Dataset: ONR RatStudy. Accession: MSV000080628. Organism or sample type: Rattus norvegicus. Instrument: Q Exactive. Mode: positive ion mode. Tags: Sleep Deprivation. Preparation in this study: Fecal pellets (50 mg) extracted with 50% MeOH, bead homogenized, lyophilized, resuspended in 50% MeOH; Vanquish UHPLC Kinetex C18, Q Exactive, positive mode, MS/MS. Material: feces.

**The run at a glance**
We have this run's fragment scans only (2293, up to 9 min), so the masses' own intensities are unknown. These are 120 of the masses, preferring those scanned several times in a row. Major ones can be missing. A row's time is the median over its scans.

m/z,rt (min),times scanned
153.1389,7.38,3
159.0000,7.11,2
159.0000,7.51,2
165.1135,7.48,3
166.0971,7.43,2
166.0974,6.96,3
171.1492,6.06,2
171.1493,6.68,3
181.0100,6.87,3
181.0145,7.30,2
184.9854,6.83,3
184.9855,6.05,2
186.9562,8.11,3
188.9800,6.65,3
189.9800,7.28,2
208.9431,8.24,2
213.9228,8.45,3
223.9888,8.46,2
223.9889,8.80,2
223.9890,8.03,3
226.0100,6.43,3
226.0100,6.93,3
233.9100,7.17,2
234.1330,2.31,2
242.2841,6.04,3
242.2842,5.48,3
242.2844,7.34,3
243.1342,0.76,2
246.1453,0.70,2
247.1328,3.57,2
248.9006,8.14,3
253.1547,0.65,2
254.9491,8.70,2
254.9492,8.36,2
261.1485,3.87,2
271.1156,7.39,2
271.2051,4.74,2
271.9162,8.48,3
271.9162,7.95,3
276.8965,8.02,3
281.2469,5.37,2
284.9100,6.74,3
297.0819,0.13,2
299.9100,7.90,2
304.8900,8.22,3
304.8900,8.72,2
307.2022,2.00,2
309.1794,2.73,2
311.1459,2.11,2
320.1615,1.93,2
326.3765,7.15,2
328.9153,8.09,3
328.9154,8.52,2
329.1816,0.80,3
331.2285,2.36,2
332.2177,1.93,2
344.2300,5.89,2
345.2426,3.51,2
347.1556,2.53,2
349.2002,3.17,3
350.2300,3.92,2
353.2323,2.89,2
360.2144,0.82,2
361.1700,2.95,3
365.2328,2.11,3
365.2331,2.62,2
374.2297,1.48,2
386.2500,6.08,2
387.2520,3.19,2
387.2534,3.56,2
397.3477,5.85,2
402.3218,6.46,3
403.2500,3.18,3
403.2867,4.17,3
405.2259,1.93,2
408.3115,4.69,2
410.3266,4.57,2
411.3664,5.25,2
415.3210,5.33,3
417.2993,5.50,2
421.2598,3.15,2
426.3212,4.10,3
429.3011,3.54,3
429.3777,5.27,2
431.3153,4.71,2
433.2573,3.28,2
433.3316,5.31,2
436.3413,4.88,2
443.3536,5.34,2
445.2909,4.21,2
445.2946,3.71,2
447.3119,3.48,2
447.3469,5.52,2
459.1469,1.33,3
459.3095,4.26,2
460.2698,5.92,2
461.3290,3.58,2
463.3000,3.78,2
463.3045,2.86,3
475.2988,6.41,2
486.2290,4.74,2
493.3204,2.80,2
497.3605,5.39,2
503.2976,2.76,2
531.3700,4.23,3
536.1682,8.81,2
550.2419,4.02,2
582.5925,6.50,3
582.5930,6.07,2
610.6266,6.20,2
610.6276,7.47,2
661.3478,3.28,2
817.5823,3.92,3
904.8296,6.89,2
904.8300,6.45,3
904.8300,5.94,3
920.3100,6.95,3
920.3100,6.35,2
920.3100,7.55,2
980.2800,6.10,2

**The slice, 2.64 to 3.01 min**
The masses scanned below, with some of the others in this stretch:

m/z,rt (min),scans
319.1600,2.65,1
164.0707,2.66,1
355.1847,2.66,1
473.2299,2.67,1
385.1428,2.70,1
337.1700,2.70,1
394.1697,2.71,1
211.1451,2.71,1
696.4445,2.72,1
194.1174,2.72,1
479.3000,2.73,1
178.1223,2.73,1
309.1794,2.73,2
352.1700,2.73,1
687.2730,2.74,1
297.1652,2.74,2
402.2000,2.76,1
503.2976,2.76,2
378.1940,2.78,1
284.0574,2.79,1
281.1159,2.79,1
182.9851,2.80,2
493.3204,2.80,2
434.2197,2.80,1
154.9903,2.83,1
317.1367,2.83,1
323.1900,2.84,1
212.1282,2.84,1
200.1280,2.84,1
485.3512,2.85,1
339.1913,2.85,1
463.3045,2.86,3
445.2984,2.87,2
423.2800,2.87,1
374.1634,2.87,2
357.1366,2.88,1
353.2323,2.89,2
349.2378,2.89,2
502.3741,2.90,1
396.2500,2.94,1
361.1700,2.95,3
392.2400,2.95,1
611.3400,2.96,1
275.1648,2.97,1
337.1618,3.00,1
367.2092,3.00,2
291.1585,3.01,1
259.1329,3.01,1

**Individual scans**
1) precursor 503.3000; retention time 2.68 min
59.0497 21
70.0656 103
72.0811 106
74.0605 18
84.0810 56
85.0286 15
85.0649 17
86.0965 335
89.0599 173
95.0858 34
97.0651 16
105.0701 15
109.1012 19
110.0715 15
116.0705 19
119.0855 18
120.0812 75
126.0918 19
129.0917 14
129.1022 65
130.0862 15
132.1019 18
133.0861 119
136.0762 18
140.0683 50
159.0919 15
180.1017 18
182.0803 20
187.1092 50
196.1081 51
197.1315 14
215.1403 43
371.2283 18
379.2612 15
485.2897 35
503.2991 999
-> Precursor loses H2O to 485.2897. By mass alone: 136.0762 C8H10NO+, 120.0812 C8H10N+, 119.0855 C9H11+, 116.0705 C5H10NO2+, 109.1012 C8H13+, 95.0858 C7H11+, 89.0599 C4H9O2+, 86.0965 C5H12N+, 84.0810 C5H10N+, 74.0605 C3H8NO+, 72.0811 C4H10N+, 70.0656 C4H8N+, 59.0497 C3H7O+. Often a marker: 120.0812 (phenylalanine immonium), 89.0599 (polyethylene glycol unit), 86.0965 (leucine or isoleucine immonium); isomers are possible.

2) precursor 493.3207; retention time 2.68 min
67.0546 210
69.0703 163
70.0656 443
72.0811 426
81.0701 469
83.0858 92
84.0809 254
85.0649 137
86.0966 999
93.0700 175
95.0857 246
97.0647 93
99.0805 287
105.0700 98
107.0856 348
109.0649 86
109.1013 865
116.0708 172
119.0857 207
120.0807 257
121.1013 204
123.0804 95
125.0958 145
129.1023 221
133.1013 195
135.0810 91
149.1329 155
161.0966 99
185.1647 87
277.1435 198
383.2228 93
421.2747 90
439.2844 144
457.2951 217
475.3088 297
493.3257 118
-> Precursor loses H2O to 475.3088. By mass alone: 149.1329 C11H17+, 135.0810 C9H11O+, 133.1013 C10H13+, 120.0807 C8H10N+, 119.0857 C9H11+, 116.0708 C5H10NO2+, 109.1013 C8H13+, 107.0856 C8H11+, 105.0700 C8H9+, 95.0857 C7H11+, 93.0700 C7H9+, 86.0966 C5H12N+, 84.0809 C5H10N+, 83.0858 C6H11+, 81.0701 C6H9+, 72.0811 C4H10N+, 70.0656 C4H8N+, 69.0703 C5H9+, 67.0546 C5H7+. Often a marker: 120.0807 (phenylalanine immonium), 86.0966 (leucine or isoleucine immonium), 84.0809 (lysine or pipecolate immonium); isomers are possible.

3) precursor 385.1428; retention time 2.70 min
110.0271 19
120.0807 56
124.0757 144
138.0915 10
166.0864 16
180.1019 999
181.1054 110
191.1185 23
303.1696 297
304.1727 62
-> By mass alone: 120.0807 C8H10N+. Candidate ion formulas, none certain: C17H25N2O6S+, score 0.29.

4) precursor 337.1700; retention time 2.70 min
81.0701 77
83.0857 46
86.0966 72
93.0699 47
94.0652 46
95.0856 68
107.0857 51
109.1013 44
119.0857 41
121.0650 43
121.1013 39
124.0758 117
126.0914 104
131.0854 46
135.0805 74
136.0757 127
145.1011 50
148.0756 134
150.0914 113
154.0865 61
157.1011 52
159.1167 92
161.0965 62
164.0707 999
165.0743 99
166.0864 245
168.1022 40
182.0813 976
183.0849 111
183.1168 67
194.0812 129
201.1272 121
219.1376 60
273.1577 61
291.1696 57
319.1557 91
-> By mass alone: 159.1167 C12H15+, 157.1011 C12H13+, 107.0857 C8H11+, 95.0856 C7H11+, 86.0966 C5H12N+, 81.0701 C6H9+.

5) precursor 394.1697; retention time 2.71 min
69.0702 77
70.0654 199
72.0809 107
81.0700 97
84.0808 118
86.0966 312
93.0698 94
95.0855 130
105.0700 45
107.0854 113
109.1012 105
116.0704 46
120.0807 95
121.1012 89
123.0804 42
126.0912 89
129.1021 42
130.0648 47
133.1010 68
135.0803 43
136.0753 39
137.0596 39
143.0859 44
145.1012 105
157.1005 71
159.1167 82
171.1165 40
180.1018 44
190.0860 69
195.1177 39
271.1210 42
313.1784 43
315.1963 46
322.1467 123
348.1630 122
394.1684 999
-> Precursor loses CH2O2 to 348.1630, C12H20O10 to 70.0654. Candidate ion formulas, none certain: C16H28NO10+, score 0.81; C20H28NO5S+, score 0.16. Assuming C16H28NO10+: fragments: 348.1630 C15H26NO8+, 195.1177 C15H15+, 190.0860 C11H12NO2+, 180.1018 C10H14NO2+, 171.1165 C13H15+, 159.1167 C12H15+, 157.1005 C12H13+, 145.1012 C11H13+, 143.0859 C11H11+, 137.0596 C8H9O2+, 136.0753 C8H10NO+, 135.0803 C9H11O+, 133.1010 C10H13+, 130.0648 C9H8N+, 126.0912 C7H12NO+, 123.0804 C8H11O+, 120.0807 C8H10N+, 116.0704 C5H10NO2+, 109.1012 C8H13+, 107.0854 C8H11+, 105.0700 C8H9+, 95.0855 C7H11+, 93.0698 C7H9+, 86.0966 C5H12N+, 84.0808 C5H10N+, 81.0700 C6H9+, 72.0809 C4H10N+, 70.0654 C4H8N+, 69.0702 C5H9+.

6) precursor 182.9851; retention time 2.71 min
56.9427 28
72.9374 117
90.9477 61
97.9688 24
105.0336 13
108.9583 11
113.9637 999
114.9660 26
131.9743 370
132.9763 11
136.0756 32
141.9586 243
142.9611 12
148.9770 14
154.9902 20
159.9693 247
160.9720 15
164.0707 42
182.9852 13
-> Reads as inorganic or metal-containing ion.

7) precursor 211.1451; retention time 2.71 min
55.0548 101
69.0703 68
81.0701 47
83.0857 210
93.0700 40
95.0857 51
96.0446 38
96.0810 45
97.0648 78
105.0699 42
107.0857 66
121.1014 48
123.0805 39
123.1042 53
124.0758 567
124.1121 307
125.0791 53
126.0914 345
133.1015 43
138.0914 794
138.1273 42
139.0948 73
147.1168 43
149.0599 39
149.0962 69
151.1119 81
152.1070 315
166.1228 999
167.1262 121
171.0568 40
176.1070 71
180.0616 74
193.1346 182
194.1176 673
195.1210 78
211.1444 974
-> Ion formula C11H19N2O2+; adduct and structure open.
Annotated peaks: 211.1444: precursor | 194.1176: C11H16NO2+ (loss of NH3) | 193.1346: C11H17N2O+ (loss of H2O) | 176.1070: C11H14NO+ (loss of H2O + NH3) | 166.1228: C10H16NO+ (loss of CH3NO) | 152.1070: C9H14NO+ (loss of C2H5NO) | 151.1119: C10H15O+ (loss of CH4N2O) | 149.0962: C10H13O+ (loss of CH6N2O) | 138.1273: C9H16N+ (loss of C2H3NO2) | 138.0914: C8H12NO+ (loss of C3H7NO) | 133.1015: C10H13+ (loss of CH6N2O2) | 126.0914: C7H12NO+ (loss of C4H7NO) | 124.1121: C8H14N+ (loss of C3H5NO2) | 124.0758: C7H10NO+ (loss of C4H9NO) | 107.0857: C8H11+ | 105.0699: C8H9+ | 97.0648: C6H9O+ | 96.0810: C6H10N+ | 95.0857: C7H11+ | 93.0700: C7H9+ | 83.0857: C6H11+ | 81.0701: C6H9+ | 69.0703: C5H9+ | 55.0548: C4H7+

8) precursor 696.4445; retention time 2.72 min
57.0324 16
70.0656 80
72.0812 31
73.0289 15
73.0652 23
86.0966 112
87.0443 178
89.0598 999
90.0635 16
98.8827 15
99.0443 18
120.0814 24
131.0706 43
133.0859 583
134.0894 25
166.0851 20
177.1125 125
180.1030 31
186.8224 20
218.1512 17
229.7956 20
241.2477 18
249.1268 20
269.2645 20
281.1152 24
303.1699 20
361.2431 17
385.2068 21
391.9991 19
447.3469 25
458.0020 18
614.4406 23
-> By mass alone: 89.0598 C4H9O2+, 87.0443 C4H7O2+, 86.0966 C5H12N+, 70.0656 C4H8N+. Often a marker: 89.0598 (polyethylene glycol unit); isomers are possible. Candidate ion formulas, none certain: C39H63NNaO8+, score 0.09.

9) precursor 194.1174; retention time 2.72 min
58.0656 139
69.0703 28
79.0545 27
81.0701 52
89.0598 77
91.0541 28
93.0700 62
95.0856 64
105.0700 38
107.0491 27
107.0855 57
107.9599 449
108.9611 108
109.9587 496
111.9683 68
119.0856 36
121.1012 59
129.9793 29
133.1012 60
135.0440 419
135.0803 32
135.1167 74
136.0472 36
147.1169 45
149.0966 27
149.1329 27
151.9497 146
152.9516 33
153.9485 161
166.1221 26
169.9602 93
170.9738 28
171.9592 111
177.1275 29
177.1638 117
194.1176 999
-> Ion C11H16NO2+, likely [M+H]+ of C11H15NO2; structure open. Much of the strong signal is not assigned to this ion.

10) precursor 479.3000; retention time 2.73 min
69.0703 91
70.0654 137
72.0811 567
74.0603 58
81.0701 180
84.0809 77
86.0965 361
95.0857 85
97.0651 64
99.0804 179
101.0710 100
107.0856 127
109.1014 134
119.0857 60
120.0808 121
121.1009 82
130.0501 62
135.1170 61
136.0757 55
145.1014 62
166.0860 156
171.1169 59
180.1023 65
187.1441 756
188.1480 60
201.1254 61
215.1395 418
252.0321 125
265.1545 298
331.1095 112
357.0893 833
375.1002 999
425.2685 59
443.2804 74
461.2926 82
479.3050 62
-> By mass alone: 171.1169 C13H15+, 145.1014 C11H13+, 135.1170 C10H15+, 130.0501 C5H8NO3+, 120.0808 C8H10N+, 119.0857 C9H11+, 109.1014 C8H13+, 107.0856 C8H11+, 101.0710 C4H9N2O+, 95.0857 C7H11+, 86.0965 C5H12N+, 84.0809 C5H10N+, 81.0701 C6H9+, 74.0603 C3H8NO+, 72.0811 C4H10N+, 70.0654 C4H8N+, 69.0703 C5H9+. Often a marker: 86.0965 (leucine or isoleucine immonium); isomers are possible.

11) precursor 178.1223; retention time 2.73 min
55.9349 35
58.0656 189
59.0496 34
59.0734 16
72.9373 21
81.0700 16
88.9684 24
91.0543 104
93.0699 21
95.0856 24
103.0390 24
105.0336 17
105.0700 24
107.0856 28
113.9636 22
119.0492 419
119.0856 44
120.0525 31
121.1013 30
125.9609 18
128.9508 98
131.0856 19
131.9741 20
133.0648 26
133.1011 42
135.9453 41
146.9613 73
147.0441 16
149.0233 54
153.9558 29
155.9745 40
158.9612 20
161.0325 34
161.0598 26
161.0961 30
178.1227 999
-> [M]+ of C11H16NO; best candidate, uncertain: trimethyl(phenacyl)azanium, C[N+](C)(C)CC(=O)c1ccccc1.
Possible structures for C11H16NO [M]+ (probability): trimethyl(phenacyl)azanium, C[N+](C)(C)CC(=O)c1ccccc1 (60%) | not listed (40%)
Annotated peaks: 178.1227: precursor | 161.0961: C11H13O+ (loss of NH3) | 133.1011: C10H13+ (loss of CH3NO) | 133.0648: C9H9O+ (loss of C2H7N) | 131.0856: C10H11+ (loss of CH5NO) | 119.0856: C9H11+ (loss of C2H5NO) | 119.0492: C8H7O+ (loss of C3H9N) | 107.0856: C8H11+ (loss of C3H5NO) | 105.0700: C8H9+ (loss of C3H7NO) | 105.0336: C7H5O+ (loss of C4H11N) | 95.0856: C7H11+ (loss of C4H5NO) | 93.0699: C7H9+ (loss of C4H7NO) | 91.0543: C7H7+ (loss of C4H9NO) | 59.0496: C3H7O+ | 58.0656: C3H8N+

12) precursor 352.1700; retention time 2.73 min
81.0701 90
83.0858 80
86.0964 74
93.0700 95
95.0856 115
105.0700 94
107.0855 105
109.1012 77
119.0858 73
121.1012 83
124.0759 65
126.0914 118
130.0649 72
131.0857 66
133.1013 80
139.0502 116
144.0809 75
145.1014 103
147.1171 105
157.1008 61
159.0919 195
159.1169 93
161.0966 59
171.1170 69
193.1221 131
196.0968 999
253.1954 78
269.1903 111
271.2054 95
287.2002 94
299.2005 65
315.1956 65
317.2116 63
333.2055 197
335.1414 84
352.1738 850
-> Ion formula probably C16H27NNaO6+. Another ion of the same compound would help confirm this.
Annotated peaks: 352.1738: precursor | 196.0968: C10H14NO3+ | 193.1221: C12H17O2+ | 171.1170: C13H15+ | 159.1169: C12H15+ | 157.1008: C12H13+ | 147.1171: C11H15+ | 145.1014: C11H13+ | 144.0809: C10H10N+ | 133.1013: C10H13+ | 131.0857: C10H11+ | 130.0649: C9H8N+ | 126.0914: C7H12NO+ | 124.0759: C7H10NO+ | 119.0858: C9H11+ | 109.1012: C8H13+ | 107.0855: C8H11+ | 105.0700: C8H9+ | 95.0856: C7H11+ | 93.0700: C7H9+ | 86.0964: C5H12N+ | 83.0858: C6H11+ | 81.0701: C6H9+

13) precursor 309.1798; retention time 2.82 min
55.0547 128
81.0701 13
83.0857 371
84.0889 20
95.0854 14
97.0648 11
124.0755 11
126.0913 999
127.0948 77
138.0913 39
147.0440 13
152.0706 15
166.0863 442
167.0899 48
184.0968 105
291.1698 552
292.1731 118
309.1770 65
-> Ion formula probably C16H25N2O4+. This spectrum alone may not be enough to confirm it.
Annotated peaks: 291.1698: C16H23N2O3+ (loss of H2O) | 184.0968: C9H14NO3+ | 166.0863: C9H12NO2+ | 126.0913: C7H12NO+ | 83.0857: C6H11+ | 55.0547: C4H7+

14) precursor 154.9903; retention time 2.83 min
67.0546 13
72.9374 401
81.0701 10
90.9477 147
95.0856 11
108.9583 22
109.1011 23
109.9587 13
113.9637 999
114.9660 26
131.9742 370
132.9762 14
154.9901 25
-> Reads as inorganic or metal-containing ion.

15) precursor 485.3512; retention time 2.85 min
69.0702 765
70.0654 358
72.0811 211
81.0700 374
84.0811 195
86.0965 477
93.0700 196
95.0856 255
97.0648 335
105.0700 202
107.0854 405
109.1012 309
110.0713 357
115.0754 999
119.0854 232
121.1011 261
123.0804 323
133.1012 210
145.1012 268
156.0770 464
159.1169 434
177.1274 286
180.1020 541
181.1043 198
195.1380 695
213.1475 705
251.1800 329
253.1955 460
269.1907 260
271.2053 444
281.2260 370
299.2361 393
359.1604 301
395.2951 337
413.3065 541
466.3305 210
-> By mass alone: 159.1169 C12H15+, 145.1012 C11H13+, 133.1012 C10H13+, 119.0854 C9H11+, 109.1012 C8H13+, 107.0854 C8H11+, 105.0700 C8H9+, 95.0856 C7H11+, 93.0700 C7H9+, 86.0965 C5H12N+, 84.0811 C5H10N+, 81.0700 C6H9+, 72.0811 C4H10N+, 70.0654 C4H8N+, 69.0702 C5H9+. Often a marker: 86.0965 (leucine or isoleucine immonium), 84.0811 (lysine or pipecolate immonium), 70.0654 (proline immonium); isomers are possible.

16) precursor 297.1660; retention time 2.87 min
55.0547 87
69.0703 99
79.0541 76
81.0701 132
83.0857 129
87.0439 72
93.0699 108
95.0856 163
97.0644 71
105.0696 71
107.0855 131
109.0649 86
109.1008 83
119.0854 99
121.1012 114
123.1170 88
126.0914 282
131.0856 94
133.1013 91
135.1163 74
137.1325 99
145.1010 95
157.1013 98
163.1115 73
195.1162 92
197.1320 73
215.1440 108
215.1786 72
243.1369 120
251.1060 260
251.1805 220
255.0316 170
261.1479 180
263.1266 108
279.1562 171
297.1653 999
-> Ion formula probably C14H26NaO5+. Another ion of the same compound would help confirm this.
Annotated peaks: 297.1653: precursor | 279.1562: C14H24NaO4+ (loss of H2O) | 163.1115: C11H15O+ | 157.1013: C12H13+ | 145.1010: C11H13+ | 137.1325: C10H17+ | 135.1163: C10H15+ | 133.1013: C10H13+ | 131.0856: C10H11+ | 123.1170: C9H15+ | 119.0854: C9H11+ | 109.1008: C8H13+ | 109.0649: C7H9O+ | 107.0855: C8H11+ | 105.0696: C8H9+ | 97.0644: C6H9O+ | 95.0856: C7H11+ | 93.0699: C7H9+ | 87.0439: C4H7O2+ | 83.0857: C6H11+ | 81.0701: C6H9+ | 79.0541: C6H7+ | 69.0703: C5H9+ | 55.0547: C4H7+

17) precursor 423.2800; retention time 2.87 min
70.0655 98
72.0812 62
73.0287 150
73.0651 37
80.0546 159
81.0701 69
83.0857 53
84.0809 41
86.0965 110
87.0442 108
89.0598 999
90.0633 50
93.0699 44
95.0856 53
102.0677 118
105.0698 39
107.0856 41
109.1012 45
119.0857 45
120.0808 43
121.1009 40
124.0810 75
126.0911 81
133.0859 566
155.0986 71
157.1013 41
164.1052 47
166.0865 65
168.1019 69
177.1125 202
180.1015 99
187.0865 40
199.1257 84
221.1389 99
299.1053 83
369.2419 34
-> By mass alone: 95.0856 C7H11+, 89.0598 C4H9O2+, 87.0442 C4H7O2+, 86.0965 C5H12N+, 83.0857 C6H11+, 81.0701 C6H9+, 73.0287 C3H5O2+, 72.0812 C4H10N+, 70.0655 C4H8N+. Often a marker: 89.0598 (polyethylene glycol unit); isomers are possible.

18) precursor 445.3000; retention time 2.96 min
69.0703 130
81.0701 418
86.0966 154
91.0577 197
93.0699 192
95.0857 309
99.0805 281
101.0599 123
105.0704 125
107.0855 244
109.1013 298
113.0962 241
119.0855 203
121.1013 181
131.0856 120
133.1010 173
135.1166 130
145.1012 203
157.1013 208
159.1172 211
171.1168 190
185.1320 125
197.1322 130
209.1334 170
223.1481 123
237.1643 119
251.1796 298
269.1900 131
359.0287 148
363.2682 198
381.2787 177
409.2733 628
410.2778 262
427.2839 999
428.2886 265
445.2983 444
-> By mass alone: 171.1168 C13H15+, 159.1172 C12H15+, 157.1013 C12H13+, 145.1012 C11H13+, 135.1166 C10H15+, 133.1010 C10H13+, 131.0856 C10H11+, 119.0855 C9H11+, 109.1013 C8H13+, 107.0855 C8H11+, 105.0704 C8H9+, 95.0857 C7H11+, 93.0699 C7H9+, 86.0966 C5H12N+, 81.0701 C6H9+, 69.0703 C5H9+. Often a marker: 86.0966 (leucine or isoleucine immonium); isomers are possible.

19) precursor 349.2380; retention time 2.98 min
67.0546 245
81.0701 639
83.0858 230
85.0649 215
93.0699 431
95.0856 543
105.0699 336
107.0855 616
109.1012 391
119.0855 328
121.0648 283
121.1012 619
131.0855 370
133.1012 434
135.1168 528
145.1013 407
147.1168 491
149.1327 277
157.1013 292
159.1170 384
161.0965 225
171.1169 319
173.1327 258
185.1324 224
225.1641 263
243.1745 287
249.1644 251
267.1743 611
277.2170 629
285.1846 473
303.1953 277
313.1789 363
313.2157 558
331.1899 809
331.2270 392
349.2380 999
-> Ion C21H33O4+, likely [M+H]+ of C21H32O4; structure open.
Possible structures for C21H32O4 [M+H]+ (probability): Alfadolone, CC12CC(=O)C3C(CCC4CC(O)CCC43C)C1CCC2C(=O)CO (48%) | CC(=O)C1CCC2C3CCC4CC(O)C(O)CC4(C)C3C(=O)CC12C (10%) | CC(=O)C1(O)CCC2C3CCC4CC(O)CCC4(C)C3C(=O)CC21C (7%) | CC(O)C1CCC2C3=CC(=O)C4CC(O)C(O)CC4(C)C3CCC21C (6%) | not listed (29%)
Annotated peaks: 349.2380: precursor | 331.2270: C21H31O3+ (loss of H2O) | 313.2157: C21H29O2+ (loss of 2 H2O) | 303.1953: C19H27O3+ (loss of C2H6O) | 285.1846: C19H25O2+ | 277.2170: C18H29O2+ (loss of C3H4O2) | 267.1743: C19H23O+ | 249.1644: C19H21+ | 243.1745: C17H23O+ | 185.1324: C14H17+ | 173.1327: C13H17+ | 171.1169: C13H15+ | 161.0965: C11H13O+ | 159.1170: C12H15+ | 157.1013: C12H13+ | 149.1327: C11H17+ | 147.1168: C11H15+ | 145.1013: C11H13+ | 135.1168: C10H15+ | 133.1012: C10H13+ | 131.0855: C10H11+ | 121.0648: C8H9O+ | 119.0855: C9H11+ | 109.1012: C8H13+ | 107.0855: C8H11+ | 105.0699: C8H9+ | 95.0856: C7H11+ | 93.0699: C7H9+ | 85.0649: C5H9O+ | 83.0858: C6H11+ | 81.0701: C6H9+ | 67.0546: C5H7+

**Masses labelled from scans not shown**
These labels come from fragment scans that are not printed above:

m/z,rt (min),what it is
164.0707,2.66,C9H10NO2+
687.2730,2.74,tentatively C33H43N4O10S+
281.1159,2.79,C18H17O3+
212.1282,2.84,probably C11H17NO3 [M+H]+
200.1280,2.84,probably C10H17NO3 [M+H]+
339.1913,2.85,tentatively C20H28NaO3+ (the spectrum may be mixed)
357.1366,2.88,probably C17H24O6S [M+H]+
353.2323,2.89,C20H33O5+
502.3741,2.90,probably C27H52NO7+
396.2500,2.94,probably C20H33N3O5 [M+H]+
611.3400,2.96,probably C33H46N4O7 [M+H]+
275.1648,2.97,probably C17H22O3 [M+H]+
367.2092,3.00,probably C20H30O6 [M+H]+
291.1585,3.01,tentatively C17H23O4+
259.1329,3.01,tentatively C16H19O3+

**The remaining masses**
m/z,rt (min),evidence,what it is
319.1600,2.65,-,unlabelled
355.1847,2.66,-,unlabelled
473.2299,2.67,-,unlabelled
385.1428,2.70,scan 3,unlabelled
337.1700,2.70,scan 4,unlabelled
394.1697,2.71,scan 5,unlabelled
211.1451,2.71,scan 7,C11H19N2O2+
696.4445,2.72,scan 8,unlabelled
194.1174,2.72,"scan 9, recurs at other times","probably C11H15NO2 [M+H]+ (the spectrum may be mixed) (perhaps background, or a peak's tail)"
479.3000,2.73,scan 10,unlabelled
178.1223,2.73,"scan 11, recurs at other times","tentatively trimethyl(phenacyl)azanium, C11H16NO [M]+ (perhaps background, or a peak's tail)"
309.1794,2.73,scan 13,tentatively C16H25N2O4+
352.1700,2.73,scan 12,tentatively C16H27NNaO6+
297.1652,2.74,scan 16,tentatively C14H26NaO5+
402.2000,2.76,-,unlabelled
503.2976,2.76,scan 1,unlabelled
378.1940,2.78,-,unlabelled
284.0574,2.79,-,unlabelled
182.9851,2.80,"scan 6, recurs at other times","probably an inorganic or metal-containing ion (perhaps background, or a peak's tail)"
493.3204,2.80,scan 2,unlabelled
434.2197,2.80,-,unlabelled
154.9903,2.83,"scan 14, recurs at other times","probably an inorganic or metal-containing ion (perhaps background, or a peak's tail)"
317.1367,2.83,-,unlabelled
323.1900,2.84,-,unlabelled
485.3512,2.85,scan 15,unlabelled
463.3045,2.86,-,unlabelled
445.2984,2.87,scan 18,unlabelled
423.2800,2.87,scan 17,unlabelled
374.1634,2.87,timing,probably [M+NH4]+ of the molecule that gives 357.1366 (C17H24O6S)
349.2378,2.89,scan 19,probably C21H32O4 [M+H]+
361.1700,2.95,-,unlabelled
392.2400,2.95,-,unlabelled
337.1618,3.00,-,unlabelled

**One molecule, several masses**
- At 2.88 min, 2 masses probably come from one molecule, C17H24O6S: 357.1366 [M+H]+ and 374.1634 [M+NH4]+.